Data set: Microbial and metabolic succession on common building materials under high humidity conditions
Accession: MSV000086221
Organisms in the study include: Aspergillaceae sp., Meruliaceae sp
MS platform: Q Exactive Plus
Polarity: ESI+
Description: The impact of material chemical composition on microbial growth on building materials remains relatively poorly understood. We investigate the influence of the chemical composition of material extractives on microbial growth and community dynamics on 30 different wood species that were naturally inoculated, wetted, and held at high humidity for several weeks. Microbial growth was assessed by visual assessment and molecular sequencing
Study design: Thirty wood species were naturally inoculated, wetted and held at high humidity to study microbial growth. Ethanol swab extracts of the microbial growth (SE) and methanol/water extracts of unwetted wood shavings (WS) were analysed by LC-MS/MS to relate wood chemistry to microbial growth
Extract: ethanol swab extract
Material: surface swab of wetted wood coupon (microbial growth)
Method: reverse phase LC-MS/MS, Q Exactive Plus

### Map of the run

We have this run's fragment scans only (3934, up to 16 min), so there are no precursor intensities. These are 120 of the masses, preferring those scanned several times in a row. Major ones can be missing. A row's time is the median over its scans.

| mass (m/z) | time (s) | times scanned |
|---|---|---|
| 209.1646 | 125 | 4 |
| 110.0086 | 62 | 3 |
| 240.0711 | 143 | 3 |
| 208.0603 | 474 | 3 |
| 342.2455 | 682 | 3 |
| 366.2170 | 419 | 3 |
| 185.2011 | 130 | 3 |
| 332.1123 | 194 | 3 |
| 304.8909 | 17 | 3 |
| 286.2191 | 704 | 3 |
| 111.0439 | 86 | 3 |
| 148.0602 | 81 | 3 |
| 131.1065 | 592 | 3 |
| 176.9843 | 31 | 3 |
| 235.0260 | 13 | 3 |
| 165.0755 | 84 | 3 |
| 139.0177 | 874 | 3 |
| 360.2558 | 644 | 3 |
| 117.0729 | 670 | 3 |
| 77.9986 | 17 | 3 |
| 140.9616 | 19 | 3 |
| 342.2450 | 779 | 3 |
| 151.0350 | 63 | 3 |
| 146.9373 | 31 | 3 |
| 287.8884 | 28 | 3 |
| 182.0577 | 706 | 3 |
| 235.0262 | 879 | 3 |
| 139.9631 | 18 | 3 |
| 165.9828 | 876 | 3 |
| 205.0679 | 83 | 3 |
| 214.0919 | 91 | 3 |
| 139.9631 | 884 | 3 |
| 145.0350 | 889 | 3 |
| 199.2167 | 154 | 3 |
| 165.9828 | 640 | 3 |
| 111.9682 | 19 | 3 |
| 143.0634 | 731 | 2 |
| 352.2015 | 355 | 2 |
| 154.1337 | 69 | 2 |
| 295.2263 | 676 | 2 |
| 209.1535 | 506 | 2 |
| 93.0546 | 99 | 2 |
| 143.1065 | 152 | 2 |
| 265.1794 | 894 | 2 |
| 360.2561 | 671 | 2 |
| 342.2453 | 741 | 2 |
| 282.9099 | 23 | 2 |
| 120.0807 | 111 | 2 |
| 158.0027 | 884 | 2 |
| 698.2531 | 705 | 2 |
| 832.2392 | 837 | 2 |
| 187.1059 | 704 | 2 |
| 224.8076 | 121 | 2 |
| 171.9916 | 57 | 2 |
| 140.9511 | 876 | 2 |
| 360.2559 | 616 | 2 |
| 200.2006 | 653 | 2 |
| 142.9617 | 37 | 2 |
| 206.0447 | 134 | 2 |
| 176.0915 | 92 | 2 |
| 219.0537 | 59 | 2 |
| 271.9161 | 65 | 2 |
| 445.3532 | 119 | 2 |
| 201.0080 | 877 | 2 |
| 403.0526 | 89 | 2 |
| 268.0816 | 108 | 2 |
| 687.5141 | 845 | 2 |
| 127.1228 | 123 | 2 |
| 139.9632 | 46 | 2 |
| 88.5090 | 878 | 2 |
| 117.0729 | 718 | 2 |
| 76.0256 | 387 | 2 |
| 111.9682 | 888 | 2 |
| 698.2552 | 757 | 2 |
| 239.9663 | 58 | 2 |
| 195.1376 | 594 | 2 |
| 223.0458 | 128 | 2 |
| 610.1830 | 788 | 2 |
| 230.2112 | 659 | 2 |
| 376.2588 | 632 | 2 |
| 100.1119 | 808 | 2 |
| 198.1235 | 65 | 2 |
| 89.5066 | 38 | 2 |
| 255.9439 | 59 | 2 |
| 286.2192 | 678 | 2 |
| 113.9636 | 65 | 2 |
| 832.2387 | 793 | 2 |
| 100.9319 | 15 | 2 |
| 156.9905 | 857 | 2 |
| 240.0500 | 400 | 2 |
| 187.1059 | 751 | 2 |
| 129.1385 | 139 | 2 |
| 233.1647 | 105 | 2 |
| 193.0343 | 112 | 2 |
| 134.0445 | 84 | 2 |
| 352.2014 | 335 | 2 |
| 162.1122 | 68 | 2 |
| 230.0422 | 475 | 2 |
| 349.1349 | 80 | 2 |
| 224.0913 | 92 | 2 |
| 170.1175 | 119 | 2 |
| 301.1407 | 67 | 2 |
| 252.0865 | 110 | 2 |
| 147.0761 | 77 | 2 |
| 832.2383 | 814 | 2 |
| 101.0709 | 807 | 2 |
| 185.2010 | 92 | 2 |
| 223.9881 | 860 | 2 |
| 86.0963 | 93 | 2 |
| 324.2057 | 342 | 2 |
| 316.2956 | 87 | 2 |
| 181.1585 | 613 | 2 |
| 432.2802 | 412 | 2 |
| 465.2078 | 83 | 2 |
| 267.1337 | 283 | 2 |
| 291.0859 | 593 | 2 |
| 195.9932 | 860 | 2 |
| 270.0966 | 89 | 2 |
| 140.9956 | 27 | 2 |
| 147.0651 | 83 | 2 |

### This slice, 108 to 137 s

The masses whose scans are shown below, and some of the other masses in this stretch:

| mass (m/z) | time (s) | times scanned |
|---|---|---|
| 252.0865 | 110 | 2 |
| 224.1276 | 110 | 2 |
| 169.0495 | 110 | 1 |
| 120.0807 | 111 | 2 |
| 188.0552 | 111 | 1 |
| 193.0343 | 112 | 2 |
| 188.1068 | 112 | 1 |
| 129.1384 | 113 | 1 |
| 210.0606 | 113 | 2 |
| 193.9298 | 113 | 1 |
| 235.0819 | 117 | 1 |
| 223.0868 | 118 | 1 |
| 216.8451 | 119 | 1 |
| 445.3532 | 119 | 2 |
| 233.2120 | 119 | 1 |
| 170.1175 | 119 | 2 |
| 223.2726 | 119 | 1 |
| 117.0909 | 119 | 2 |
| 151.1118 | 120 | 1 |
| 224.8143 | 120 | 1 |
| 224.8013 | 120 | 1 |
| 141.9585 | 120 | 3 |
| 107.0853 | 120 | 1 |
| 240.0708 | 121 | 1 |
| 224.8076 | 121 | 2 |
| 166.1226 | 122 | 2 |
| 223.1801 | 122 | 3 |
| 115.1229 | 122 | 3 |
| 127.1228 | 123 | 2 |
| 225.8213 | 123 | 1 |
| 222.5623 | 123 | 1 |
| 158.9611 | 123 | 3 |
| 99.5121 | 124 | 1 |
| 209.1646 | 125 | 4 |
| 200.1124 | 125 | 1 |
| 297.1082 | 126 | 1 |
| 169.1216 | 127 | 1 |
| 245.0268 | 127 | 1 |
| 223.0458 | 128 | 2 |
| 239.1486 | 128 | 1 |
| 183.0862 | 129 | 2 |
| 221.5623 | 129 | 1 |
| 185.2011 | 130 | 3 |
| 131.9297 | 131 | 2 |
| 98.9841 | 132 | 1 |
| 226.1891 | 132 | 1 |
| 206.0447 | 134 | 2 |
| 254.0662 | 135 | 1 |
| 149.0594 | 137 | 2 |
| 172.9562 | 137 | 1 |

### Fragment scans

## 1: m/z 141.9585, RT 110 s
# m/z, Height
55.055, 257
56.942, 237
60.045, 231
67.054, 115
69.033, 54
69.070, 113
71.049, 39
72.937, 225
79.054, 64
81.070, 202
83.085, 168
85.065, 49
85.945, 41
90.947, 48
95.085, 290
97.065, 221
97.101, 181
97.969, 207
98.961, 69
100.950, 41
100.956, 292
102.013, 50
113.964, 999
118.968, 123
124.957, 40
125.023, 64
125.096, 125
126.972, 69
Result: Likely iron adduct ion: FeC3H4NO2+. Estimated probability 0.97.

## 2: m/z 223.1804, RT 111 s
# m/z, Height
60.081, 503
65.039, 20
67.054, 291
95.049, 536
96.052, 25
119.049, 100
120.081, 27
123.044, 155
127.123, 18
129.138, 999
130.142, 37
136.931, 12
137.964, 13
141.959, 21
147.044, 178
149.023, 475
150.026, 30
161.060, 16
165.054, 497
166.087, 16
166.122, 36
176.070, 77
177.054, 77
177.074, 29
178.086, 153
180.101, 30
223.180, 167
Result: Ion C13H23N2O+, likely [M+H]+ of C13H22N2O; structure open. This scan alone may not settle the call. Estimated probability 0.92.
Peaks: 60.081 C3H10N+ | 67.054 C5H7+ | 95.049 C6H7O+ | 119.049 C8H7O+ | 129.138 C7H17N2+ (loss of C6H6O) | 223.180 C13H23N2O+ precursor
Chance of each structure for C13H22N2O [M+H]+: Nigragillin, CC=CC=CC(=O)N1CC(C)N(C)CC1C, p=0.25 | 1-(2,4,6-trimethylpiperazin-1-yl)hexa-2,4-dien-1-one, CC=CC=CC(=O)N1C(C)CN(C)CC1C, p=0.09 | not listed, p=0.66

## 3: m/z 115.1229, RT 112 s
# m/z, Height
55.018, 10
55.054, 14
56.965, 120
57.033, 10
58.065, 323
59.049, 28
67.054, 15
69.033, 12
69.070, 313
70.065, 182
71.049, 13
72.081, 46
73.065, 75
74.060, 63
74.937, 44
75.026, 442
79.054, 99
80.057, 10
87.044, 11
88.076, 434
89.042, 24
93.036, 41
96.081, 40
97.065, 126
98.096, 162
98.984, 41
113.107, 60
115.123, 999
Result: Composition C6H15N2+; not identified further.

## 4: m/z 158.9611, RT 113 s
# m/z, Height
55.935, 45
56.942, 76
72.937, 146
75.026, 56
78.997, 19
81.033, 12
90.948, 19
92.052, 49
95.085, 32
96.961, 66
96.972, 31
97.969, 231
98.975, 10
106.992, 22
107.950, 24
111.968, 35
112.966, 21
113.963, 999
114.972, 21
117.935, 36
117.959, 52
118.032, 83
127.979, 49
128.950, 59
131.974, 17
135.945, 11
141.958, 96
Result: Reads as inorganic or metal-containing ion. Estimated probability 0.80.

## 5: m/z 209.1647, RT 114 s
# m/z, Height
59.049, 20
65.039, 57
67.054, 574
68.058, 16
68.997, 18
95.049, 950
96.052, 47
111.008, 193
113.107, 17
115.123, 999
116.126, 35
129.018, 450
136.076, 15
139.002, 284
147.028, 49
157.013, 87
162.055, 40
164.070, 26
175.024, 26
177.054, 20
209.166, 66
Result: Ion C12H21N2O+, likely [M+H]+ of C12H20N2O; structure open. Estimated probability 0.98.
Peaks: 65.039 C5H5+ | 67.054 C5H7+ | 95.049 C6H7O+ | 115.123 C6H15N2+ (loss of C6H6O) | 209.166 C12H21N2O+ precursor
Chance of each structure for C12H20N2O [M+H]+: 1-(2,6-dimethylpiperazin-1-yl)hexa-2,4-dien-1-one, CC=CC=CC(=O)N1C(C)CNCC1C, p=0.14 | 1-[(2R,5S)-2,5-dimethylpiperazin-1-yl]hexa-2,4-dien-1-one, CC=CC=CC(=O)N1CC(C)NCC1C, p=0.11 | 1-(3,5-dimethylpiperazin-1-yl)hexa-2,4-dien-1-one, CC=CC=CC(=O)N1CC(C)NC(C)C1, p=0.04 | not listed, p=0.71

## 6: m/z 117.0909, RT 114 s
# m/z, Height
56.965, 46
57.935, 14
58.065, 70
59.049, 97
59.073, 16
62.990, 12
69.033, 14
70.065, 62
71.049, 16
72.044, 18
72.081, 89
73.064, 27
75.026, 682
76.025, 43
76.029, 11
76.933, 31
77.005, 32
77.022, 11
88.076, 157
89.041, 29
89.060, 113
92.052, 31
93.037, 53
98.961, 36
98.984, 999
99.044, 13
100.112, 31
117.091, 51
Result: Ion formula probably C6H13O2+. Much of the strong signal is not assigned to this ion.

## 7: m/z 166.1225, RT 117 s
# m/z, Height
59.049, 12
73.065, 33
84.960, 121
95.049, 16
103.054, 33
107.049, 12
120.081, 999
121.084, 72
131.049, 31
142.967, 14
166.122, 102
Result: Composition C10H16NO+; not identified further. Estimated probability 1.00.
Peaks: 120.081 C8H10N+ (loss of C2H6O) | 166.122 C10H16NO+ precursor

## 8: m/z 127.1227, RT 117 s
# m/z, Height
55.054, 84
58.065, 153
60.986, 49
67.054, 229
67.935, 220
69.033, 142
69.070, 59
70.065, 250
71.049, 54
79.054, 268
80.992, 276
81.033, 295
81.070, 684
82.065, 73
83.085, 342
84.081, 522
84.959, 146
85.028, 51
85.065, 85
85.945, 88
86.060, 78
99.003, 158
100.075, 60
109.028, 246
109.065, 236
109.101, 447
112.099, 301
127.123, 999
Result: Composition C7H15N2+; not identified further.

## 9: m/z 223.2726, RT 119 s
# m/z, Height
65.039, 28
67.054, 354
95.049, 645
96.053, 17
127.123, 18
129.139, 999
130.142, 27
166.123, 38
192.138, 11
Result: Unknown.

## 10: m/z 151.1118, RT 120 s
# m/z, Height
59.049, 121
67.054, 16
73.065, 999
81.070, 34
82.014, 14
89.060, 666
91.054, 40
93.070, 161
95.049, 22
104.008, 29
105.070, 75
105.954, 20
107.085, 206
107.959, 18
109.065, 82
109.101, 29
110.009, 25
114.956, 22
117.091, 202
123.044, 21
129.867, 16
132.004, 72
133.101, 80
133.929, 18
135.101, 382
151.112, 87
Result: Composition C10H15O+; not identified further. Estimated probability 1.00.
Peaks: 59.049 C3H7O+ (loss of C7H8) | 73.065 C4H9O+ (loss of C6H6) | 91.054 C7H7+ (loss of C3H8O) | 93.070 C7H9+ (loss of C3H6O) | 105.070 C8H9+ (loss of C2H6O) | 107.085 C8H11+ (loss of C2H4O) | 109.065 C7H9O+ (loss of C3H6) | 133.101 C10H13+ (loss of H2O) | 151.112 C10H15O+ precursor

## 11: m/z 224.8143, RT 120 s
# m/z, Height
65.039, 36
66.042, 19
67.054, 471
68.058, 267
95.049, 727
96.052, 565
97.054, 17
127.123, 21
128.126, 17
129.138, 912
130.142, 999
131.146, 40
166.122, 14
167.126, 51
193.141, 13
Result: No annotation.

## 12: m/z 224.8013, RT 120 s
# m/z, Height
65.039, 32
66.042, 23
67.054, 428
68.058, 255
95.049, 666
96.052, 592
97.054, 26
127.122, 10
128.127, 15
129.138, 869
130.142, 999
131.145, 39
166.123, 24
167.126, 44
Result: Unassigned.

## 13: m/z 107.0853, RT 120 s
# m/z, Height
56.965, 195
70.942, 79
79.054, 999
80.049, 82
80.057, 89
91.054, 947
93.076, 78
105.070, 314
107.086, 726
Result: Composition C8H11+; not identified further. Estimated probability 1.00.
Peaks: 79.054 C6H7+ (loss of C2H4) | 91.054 C7H7+ (loss of CH4) | 107.086 C8H11+ precursor
Chance of each structure for C8H12O [M+H-H2O]+: 2,5-dimethylcyclohexa-2,4-dien-1-ol, CC1=CC=C(C)C(O)C1, p=0.07 | 1,5-dimethylcyclohexa-2,4-dien-1-ol, CC1=CC=CC(C)(O)C1, p=0.06 | 1,4-dimethylcyclohexa-2,4-dien-1-ol, CC1=CCC(C)(O)C=C1, p=0.05 | not listed, p=0.82

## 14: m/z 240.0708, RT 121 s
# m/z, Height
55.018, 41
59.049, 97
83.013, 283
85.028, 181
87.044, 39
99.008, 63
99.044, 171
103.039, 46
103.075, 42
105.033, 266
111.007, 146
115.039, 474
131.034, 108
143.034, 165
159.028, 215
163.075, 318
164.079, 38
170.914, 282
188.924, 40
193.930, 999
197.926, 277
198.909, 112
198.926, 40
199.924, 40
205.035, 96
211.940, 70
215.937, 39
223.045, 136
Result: Composition C7H14NO8+; not identified further. This scan alone may not settle the call.

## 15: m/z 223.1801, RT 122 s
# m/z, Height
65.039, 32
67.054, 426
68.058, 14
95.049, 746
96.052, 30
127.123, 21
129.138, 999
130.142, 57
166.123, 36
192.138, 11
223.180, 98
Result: Composition C13H23N2O+; not identified further. Estimated probability 0.99.
Peaks: 67.054 C5H7+ | 95.049 C6H7O+ | 129.138 C7H17N2+ (loss of C6H6O) | 223.180 C13H23N2O+ precursor

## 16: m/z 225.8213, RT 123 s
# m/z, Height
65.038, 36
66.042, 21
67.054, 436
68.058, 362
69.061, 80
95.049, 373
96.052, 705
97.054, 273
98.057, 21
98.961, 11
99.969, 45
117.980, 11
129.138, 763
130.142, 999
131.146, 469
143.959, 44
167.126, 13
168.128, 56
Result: Unassigned.

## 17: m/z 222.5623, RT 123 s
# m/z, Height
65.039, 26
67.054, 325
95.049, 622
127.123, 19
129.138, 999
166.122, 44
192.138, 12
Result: No confident match or formula.

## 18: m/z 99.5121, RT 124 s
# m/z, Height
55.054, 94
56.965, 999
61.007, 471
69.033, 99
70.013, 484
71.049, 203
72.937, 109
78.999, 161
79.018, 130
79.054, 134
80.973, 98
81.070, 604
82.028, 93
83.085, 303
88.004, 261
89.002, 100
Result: No confident match or formula.

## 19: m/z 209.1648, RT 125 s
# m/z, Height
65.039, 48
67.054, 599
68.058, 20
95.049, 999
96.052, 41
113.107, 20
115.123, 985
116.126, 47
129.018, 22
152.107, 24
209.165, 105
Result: Ion C12H21N2O+, likely [M+H]+ of C12H20N2O; structure open. Estimated probability 0.99.
Peaks: 65.039 C5H5+ | 67.054 C5H7+ | 95.049 C6H7O+ | 115.123 C6H15N2+ (loss of C6H6O) | 209.165 C12H21N2O+ precursor
Chance of each structure for C12H20N2O [M+H]+: 1-(2,6-dimethylpiperazin-1-yl)hexa-2,4-dien-1-one, CC=CC=CC(=O)N1C(C)CNCC1C, p=0.14 | 1-[(2R,5S)-2,5-dimethylpiperazin-1-yl]hexa-2,4-dien-1-one, CC=CC=CC(=O)N1CC(C)NCC1C, p=0.11 | 1-(3,5-dimethylpiperazin-1-yl)hexa-2,4-dien-1-one, CC=CC=CC(=O)N1CC(C)NC(C)C1, p=0.04 | not listed, p=0.71

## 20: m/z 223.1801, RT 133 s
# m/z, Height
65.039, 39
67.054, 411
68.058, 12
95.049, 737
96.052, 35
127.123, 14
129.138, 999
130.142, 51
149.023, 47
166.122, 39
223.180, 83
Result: Ion C13H23N2O+, likely [M+H]+ of C13H22N2O; structure open. Estimated probability 0.99.
Peaks: 67.054 C5H7+ | 95.049 C6H7O+ | 129.138 C7H17N2+ (loss of C6H6O) | 223.180 C13H23N2O+ precursor
Chance of each structure for C13H22N2O [M+H]+: Nigragillin, CC=CC=CC(=O)N1CC(C)N(C)CC1C, p=0.28 | 1-(2,4,6-trimethylpiperazin-1-yl)hexa-2,4-dien-1-one, CC=CC=CC(=O)N1C(C)CN(C)CC1C, p=0.10 | not listed, p=0.62

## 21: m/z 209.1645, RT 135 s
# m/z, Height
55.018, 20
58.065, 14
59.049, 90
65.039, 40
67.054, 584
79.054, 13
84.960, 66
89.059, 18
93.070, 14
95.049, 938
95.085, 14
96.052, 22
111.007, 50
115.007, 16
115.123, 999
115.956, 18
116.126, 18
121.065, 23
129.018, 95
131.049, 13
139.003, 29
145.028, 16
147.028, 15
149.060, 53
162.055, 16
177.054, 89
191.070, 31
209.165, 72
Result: Ion C12H21N2O+, likely [M+H]+ of C12H20N2O; structure open. Estimated probability 0.99.
Peaks: 59.049 C3H7O+ | 65.039 C5H5+ | 67.054 C5H7+ | 95.049 C6H7O+ | 115.123 C6H15N2+ (loss of C6H6O) | 209.165 C12H21N2O+ precursor
Chance of each structure for C12H20N2O [M+H]+: 1-(2,6-dimethylpiperazin-1-yl)hexa-2,4-dien-1-one, CC=CC=CC(=O)N1C(C)CNCC1C, p=0.14 | 1-[(2R,5S)-2,5-dimethylpiperazin-1-yl]hexa-2,4-dien-1-one, CC=CC=CC(=O)N1CC(C)NCC1C, p=0.11 | 1-(3,5-dimethylpiperazin-1-yl)hexa-2,4-dien-1-one, CC=CC=CC(=O)N1CC(C)NC(C)C1, p=0.04 | not listed, p=0.71

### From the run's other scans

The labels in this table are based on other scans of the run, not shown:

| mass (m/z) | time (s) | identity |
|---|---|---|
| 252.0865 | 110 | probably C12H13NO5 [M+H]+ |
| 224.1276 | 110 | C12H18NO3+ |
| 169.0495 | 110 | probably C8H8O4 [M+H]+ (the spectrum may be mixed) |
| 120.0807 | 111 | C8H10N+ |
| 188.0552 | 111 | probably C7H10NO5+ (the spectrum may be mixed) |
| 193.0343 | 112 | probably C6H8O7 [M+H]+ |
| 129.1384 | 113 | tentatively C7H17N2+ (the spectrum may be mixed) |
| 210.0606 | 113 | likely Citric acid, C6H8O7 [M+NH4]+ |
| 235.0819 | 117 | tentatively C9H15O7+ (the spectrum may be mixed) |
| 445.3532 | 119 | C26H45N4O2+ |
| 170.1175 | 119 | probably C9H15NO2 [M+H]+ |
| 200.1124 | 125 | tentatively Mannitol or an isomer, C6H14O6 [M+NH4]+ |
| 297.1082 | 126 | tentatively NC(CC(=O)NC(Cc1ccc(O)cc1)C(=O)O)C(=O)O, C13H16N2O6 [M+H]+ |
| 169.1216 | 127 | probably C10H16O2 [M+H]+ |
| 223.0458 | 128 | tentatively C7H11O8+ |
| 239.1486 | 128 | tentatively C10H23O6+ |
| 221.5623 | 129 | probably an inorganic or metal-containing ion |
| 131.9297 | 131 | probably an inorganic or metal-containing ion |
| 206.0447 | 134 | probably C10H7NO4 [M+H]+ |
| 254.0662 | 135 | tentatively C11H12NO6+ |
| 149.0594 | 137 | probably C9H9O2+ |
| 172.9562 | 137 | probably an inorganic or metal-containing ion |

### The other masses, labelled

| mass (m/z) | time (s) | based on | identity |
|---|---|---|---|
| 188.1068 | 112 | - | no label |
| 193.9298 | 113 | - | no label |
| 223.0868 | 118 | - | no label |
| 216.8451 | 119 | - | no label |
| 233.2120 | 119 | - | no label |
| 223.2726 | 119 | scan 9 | no label |
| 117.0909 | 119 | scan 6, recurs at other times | tentatively C6H13O2+ (the spectrum may be mixed) (perhaps background, or a peak's tail) |
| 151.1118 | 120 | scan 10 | C10H15O+ |
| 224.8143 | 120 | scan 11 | no label |
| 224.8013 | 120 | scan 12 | no label |
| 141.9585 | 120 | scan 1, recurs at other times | probably an iron adduct ion (perhaps background, or a peak's tail) |
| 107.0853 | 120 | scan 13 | C8H11+ |
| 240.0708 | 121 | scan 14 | probably C7H14NO8+ |
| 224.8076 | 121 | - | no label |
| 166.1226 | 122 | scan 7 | C10H16NO+ |
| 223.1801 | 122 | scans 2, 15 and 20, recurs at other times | probably C13H22N2O [M+H]+ (perhaps background, or a peak's tail) |
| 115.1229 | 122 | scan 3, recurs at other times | probably C6H15N2+ (perhaps background, or a peak's tail) |
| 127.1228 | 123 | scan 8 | probably C7H15N2+ |
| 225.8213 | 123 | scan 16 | no label |
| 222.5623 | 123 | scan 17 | no label |
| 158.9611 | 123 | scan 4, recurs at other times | probably an inorganic or metal-containing ion (perhaps background, or a peak's tail) |
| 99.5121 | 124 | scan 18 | no label |
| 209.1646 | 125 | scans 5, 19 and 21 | probably C12H20N2O [M+H]+ |
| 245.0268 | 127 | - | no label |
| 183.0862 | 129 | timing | probably [M+H]+ of the molecule that gives 200.1124 (tentatively Mannitol or an isomer) |
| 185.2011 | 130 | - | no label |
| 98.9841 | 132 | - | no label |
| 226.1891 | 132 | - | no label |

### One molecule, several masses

- At 125 s, 2 masses probably come from one molecule, tentatively Mannitol or an isomer (C6H14O6): 200.1124 [M+NH4]+ and 183.0862 [M+H]+.